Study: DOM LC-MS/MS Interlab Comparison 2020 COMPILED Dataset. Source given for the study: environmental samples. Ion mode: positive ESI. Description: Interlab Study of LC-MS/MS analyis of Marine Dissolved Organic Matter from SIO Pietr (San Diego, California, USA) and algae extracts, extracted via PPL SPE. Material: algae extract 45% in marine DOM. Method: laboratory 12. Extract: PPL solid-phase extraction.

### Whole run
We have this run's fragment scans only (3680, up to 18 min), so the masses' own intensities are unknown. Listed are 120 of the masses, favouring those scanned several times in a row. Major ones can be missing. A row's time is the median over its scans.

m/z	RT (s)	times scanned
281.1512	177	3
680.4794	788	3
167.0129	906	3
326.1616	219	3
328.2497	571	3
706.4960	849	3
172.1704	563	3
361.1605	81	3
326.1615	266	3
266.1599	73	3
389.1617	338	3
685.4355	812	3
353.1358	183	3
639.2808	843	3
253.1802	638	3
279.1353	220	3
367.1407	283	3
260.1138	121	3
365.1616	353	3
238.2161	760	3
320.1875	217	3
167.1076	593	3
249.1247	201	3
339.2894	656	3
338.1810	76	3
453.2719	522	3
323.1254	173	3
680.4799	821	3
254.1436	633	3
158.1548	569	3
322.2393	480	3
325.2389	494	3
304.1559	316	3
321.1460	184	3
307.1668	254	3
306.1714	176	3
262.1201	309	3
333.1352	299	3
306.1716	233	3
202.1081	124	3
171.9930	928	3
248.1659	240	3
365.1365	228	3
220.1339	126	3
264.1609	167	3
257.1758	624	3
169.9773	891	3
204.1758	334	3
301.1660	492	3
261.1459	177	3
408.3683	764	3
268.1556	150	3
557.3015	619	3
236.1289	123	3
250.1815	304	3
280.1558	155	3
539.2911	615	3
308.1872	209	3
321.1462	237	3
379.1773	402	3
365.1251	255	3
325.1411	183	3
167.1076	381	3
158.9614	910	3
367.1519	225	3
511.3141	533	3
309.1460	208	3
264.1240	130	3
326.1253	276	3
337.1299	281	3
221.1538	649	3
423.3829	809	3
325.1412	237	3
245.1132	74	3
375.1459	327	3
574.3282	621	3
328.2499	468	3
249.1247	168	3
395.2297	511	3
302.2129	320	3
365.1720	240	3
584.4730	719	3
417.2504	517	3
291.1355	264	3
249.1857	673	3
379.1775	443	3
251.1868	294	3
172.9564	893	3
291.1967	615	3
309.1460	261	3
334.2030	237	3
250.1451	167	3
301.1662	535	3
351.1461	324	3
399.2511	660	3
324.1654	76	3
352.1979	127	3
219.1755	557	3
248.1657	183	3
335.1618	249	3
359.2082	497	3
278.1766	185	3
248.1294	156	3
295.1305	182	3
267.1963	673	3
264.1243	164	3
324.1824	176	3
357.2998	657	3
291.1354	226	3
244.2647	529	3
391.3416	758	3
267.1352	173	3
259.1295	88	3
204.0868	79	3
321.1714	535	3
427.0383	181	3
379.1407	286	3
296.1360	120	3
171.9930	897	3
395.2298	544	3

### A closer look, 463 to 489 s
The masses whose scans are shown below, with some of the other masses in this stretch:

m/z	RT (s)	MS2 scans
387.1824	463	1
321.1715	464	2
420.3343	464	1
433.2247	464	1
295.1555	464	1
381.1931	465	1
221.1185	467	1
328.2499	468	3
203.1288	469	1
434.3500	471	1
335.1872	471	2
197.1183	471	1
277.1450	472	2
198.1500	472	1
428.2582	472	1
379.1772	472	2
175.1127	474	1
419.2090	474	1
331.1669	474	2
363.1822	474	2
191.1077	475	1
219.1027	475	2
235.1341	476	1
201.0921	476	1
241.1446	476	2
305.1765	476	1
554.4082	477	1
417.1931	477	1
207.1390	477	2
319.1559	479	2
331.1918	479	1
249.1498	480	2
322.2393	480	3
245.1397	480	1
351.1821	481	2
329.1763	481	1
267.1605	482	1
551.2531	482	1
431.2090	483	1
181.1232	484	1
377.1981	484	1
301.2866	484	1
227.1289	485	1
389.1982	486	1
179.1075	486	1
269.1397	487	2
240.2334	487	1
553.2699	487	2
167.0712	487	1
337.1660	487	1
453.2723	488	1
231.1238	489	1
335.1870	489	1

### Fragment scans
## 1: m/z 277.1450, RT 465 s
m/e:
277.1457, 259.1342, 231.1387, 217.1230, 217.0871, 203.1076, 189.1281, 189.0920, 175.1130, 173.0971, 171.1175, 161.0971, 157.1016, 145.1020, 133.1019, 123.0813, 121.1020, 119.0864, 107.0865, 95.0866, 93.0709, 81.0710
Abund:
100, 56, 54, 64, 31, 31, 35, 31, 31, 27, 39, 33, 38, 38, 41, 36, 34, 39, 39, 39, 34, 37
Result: Fragment formulas: 259.1342 C16H19O3+, 231.1387 C15H19O2+, 217.1230 C14H17O2+. Level 3: related to the [M+H]+ ion of parthenolide, C=C1C(=O)OC2C1CCC(C)=CCCC1(C)OC21, with +CO (+27.9949 Da). That gives C16H20O4 ([M+H]+). The formula is firmer than the structure.

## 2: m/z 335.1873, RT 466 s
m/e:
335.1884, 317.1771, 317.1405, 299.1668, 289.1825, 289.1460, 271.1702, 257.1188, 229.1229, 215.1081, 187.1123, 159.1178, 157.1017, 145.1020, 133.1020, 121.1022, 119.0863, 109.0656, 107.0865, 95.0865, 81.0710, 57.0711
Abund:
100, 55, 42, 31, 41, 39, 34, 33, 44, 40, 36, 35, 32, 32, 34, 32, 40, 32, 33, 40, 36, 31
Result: The ion is C19H27O5+. (p = 1.00)

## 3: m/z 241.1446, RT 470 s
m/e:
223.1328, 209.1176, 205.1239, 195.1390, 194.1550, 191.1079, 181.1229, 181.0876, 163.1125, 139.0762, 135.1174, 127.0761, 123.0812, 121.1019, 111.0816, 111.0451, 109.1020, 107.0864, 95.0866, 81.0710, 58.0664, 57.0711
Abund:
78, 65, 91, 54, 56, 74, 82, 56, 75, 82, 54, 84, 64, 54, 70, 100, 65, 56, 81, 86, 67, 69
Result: Ion C13H21O4+, likely [M+H]+ of C13H20O4; structure open. (p = 0.95)

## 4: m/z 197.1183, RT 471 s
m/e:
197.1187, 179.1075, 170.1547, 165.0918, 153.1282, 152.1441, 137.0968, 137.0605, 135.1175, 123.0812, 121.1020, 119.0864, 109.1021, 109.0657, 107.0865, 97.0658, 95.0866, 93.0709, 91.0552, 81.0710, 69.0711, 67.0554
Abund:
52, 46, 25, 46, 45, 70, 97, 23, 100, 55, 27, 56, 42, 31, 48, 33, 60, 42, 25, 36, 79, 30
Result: The ion is C11H17O3+. (p = 1.00)

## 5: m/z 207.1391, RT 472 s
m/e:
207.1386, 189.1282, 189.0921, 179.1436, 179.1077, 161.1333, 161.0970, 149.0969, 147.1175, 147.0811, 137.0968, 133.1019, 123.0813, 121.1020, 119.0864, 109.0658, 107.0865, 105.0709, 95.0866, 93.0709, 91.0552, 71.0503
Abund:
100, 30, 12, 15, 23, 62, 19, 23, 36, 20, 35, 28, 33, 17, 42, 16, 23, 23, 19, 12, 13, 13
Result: Fragment formulas: 189.1282 C13H17O+, 161.1333 C12H17+, 147.1175 C11H15+, 137.0968 C9H13O+, 119.0864 C9H11+, 105.0709 C8H9+. The ion is C13H19O2+. (p = 1.00)

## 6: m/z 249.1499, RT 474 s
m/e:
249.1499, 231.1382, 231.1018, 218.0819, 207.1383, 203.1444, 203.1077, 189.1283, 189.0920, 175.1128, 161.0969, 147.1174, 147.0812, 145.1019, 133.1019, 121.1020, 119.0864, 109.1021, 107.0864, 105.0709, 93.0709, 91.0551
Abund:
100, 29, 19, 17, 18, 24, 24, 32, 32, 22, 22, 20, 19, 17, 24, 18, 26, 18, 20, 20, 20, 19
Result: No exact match. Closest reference: Walleminone, C=C1CC(O)C(O)C(C)C(=O)CC2C1CC2(C)C ([M+H-H2O]+ 235.1693), shifted by +13.9793 (+O -H2). That gives C15H21O3+. The scaffold is a hypothesis.

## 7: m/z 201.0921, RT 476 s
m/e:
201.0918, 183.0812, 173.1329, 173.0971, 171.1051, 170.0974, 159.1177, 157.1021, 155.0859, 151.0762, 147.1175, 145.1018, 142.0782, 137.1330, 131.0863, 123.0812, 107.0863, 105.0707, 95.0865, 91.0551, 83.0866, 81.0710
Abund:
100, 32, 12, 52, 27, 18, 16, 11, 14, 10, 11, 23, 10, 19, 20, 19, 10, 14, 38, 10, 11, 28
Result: The ion is C13H13O2+. (p = 0.99)

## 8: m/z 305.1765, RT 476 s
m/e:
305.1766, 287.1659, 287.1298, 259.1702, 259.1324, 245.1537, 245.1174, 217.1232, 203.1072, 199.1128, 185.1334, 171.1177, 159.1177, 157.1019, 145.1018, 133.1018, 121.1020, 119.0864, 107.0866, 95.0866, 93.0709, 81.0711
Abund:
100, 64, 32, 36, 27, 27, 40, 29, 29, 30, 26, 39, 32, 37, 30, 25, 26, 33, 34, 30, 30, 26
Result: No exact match. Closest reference: parthenolide, C=C1C(=O)OC2C1CCC(C)=CCCC1(C)OC21 ([M+H]+ 249.1485), shifted by +56.0262 (+C3H4O). That gives C18H24O4 ([M+H]+). Treat the relationship as a lead only.

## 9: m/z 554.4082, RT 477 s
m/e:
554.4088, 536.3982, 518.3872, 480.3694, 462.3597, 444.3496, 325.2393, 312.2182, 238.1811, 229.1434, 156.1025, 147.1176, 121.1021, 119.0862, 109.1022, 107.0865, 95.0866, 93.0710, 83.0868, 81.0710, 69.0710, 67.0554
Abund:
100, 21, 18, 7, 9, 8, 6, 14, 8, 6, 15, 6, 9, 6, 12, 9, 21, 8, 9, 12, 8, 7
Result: Ion C31H56NO7+, likely [M+H]+ of C31H55NO7; structure open. (p = 0.81)

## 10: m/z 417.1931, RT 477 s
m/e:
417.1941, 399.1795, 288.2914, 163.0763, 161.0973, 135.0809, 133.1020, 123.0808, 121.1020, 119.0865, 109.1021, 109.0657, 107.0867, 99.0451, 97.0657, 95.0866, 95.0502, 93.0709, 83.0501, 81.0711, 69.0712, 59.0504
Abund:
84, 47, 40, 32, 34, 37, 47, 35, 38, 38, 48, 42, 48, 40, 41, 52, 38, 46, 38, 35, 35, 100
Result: Ion C23H29O7+, likely [M+H]+ of C23H28O7; structure open. (p = 0.76)

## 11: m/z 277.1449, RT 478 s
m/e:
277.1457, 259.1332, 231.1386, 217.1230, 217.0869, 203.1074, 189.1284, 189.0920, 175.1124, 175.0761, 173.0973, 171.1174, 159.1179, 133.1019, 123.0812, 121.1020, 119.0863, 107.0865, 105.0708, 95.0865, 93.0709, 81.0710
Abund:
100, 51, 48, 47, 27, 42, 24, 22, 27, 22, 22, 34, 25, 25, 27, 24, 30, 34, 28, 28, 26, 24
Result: Fragment formulas: 259.1332 C16H19O3+, 231.1386 C15H19O2+. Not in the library, but it fragments like parthenolide (C=C1C(=O)OC2C1CCC(C)=CCCC1(C)OC21) offset by +27.9949 = +CO. Formula C16H20O4, [M+H]+. The link is tentative.

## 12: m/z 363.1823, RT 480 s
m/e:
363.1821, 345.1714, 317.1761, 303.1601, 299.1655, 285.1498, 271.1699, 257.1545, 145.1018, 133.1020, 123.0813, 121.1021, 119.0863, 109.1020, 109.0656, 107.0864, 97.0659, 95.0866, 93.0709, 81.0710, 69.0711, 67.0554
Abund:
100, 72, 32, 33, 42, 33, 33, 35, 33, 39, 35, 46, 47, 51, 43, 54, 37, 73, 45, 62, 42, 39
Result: Peaks explained: 345.1714 C20H25O5+, 107.0864 C8H11+, 95.0866 C7H11+, 81.0710 C6H9+. Ion C20H27O6+, likely [M+H]+ of C20H26O6; structure open. (p = 0.89)

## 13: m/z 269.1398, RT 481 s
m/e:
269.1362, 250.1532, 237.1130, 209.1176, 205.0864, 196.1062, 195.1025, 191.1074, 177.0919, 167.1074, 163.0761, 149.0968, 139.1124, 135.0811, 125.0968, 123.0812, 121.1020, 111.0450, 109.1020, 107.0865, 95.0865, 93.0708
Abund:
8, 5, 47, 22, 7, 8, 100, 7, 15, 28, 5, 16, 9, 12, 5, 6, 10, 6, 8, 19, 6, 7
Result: The ion is C14H21O5+. (p = 1.00)

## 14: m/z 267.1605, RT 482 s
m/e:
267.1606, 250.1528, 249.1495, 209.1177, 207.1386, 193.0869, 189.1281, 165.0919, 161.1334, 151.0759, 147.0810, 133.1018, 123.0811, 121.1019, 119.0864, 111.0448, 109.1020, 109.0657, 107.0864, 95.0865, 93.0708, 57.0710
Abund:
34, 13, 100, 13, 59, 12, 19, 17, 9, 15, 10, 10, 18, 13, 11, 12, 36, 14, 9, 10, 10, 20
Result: Ion C15H23O4+, likely [M+H]+ of C15H22O4; structure open. (p = 0.71)

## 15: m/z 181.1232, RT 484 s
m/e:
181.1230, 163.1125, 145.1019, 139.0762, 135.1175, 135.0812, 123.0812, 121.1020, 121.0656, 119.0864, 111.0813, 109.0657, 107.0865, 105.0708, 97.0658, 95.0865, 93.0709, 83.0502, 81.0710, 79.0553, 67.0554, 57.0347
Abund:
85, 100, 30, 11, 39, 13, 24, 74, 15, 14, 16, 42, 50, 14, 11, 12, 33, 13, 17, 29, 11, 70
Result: Assigned ions: 163.1125 C11H15O+, 135.1175 C10H15+, 109.0657 C7H9O+, 107.0865 C8H11+, 93.0709 C7H9+, 57.0347 C3H5O+. The ion is C11H17O2+. (p = 1.00)

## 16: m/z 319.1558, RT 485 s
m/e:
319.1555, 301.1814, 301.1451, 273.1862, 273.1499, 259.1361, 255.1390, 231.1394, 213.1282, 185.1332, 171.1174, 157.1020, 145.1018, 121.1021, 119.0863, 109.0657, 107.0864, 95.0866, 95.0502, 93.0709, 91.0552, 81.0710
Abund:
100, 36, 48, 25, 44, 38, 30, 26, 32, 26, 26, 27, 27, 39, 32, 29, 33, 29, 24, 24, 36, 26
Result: The ion is C18H23O5+. (p = 0.98)

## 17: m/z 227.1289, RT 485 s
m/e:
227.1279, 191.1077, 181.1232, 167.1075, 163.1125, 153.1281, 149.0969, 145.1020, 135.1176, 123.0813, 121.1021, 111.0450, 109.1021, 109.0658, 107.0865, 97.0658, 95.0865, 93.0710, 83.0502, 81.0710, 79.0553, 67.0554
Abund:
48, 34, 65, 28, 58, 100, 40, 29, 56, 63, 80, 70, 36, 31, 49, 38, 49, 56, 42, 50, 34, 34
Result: Peaks explained: 153.1281 C10H17O+, 111.0450 C6H7O2+. The ion is C12H19O4+. (p = 1.00)

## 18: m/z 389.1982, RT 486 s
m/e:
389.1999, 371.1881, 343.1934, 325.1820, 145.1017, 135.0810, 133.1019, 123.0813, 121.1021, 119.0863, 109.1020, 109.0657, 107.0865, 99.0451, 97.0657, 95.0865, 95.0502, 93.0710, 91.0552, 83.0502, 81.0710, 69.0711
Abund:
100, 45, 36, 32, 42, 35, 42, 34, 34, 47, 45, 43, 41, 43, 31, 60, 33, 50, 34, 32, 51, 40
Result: The ion is C22H29O6+. (p = 0.97)

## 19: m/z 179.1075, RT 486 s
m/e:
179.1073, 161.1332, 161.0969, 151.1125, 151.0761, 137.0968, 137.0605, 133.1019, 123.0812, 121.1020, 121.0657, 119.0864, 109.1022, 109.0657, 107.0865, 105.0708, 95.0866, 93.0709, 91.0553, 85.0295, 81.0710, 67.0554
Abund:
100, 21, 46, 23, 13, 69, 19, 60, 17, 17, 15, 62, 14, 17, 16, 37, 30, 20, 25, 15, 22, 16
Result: The ion is C11H15O2+. (p = 1.00)

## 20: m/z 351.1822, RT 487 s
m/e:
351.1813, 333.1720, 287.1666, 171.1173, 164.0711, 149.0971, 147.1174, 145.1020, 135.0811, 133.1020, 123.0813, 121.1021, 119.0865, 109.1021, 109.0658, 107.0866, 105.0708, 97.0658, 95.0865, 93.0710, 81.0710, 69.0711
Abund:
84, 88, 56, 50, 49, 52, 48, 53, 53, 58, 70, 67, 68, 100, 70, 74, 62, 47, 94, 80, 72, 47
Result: Fragment formulas: 333.1720 C19H25O5+, 109.1021 C8H13+, 95.0865 C7H11+, 93.0710 C7H9+. Best ion formula, uncertain: C19H27O6+. (p = 0.72)

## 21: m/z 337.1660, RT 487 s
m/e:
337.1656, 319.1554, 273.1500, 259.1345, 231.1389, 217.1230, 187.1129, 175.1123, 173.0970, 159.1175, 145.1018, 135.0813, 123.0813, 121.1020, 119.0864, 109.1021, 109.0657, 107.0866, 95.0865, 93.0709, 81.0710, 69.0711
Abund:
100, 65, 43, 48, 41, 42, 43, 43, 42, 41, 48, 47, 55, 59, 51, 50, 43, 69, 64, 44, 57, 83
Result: Assigned ions: 319.1554 C18H23O5+, 119.0864 C9H11+, 107.0866 C8H11+, 95.0865 C7H11+, 81.0710 C6H9+, 69.0711 C5H9+. The ion is C18H25O6+. (p = 1.00)

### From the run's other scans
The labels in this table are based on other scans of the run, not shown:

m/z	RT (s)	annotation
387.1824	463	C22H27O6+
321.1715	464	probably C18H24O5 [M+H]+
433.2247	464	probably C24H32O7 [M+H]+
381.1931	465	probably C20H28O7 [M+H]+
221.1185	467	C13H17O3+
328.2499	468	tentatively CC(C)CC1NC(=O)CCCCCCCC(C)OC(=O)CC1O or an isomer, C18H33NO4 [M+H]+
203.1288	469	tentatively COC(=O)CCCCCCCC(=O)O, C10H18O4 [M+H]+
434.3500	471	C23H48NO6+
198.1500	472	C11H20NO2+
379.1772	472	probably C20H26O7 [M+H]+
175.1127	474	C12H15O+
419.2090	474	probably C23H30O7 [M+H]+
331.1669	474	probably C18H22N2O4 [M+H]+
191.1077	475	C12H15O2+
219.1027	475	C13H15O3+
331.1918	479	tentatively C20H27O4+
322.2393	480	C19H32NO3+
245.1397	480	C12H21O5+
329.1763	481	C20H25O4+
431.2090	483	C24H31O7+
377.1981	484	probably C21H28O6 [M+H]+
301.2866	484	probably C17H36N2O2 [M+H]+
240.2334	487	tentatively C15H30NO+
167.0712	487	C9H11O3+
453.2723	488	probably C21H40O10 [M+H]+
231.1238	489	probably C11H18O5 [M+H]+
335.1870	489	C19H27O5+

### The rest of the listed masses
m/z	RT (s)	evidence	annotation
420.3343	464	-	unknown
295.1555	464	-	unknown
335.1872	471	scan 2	C19H27O5+
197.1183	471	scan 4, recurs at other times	C11H17O3+ (perhaps background, or a peak's tail)
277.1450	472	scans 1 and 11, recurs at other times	probably C16H20O4 [M+H]+ (perhaps background, or a peak's tail)
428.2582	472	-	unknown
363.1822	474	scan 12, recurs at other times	probably C20H26O6 [M+H]+ (perhaps background, or a peak's tail)
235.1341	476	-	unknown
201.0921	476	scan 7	C13H13O2+
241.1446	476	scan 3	probably C13H20O4 [M+H]+
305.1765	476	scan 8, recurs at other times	probably C18H24O4 [M+H]+ (perhaps background, or a peak's tail)
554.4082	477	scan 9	probably C31H55NO7 [M+H]+
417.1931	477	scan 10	probably C23H28O7 [M+H]+
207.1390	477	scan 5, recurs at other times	C13H19O2+ (perhaps background, or a peak's tail)
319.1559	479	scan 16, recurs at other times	C18H23O5+ (perhaps background, or a peak's tail)
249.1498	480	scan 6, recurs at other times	C15H21O3+ (perhaps background, or a peak's tail)
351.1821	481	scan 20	tentatively C19H27O6+
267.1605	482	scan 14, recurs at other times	probably C15H22O4 [M+H]+ (perhaps background, or a peak's tail)
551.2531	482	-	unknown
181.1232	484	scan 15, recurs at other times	C11H17O2+ (perhaps background, or a peak's tail)
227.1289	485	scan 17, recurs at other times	C12H19O4+ (perhaps background, or a peak's tail)
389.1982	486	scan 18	C22H29O6+
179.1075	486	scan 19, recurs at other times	C11H15O2+ (perhaps background, or a peak's tail)
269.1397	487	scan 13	C14H21O5+
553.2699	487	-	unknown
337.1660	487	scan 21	C18H25O6+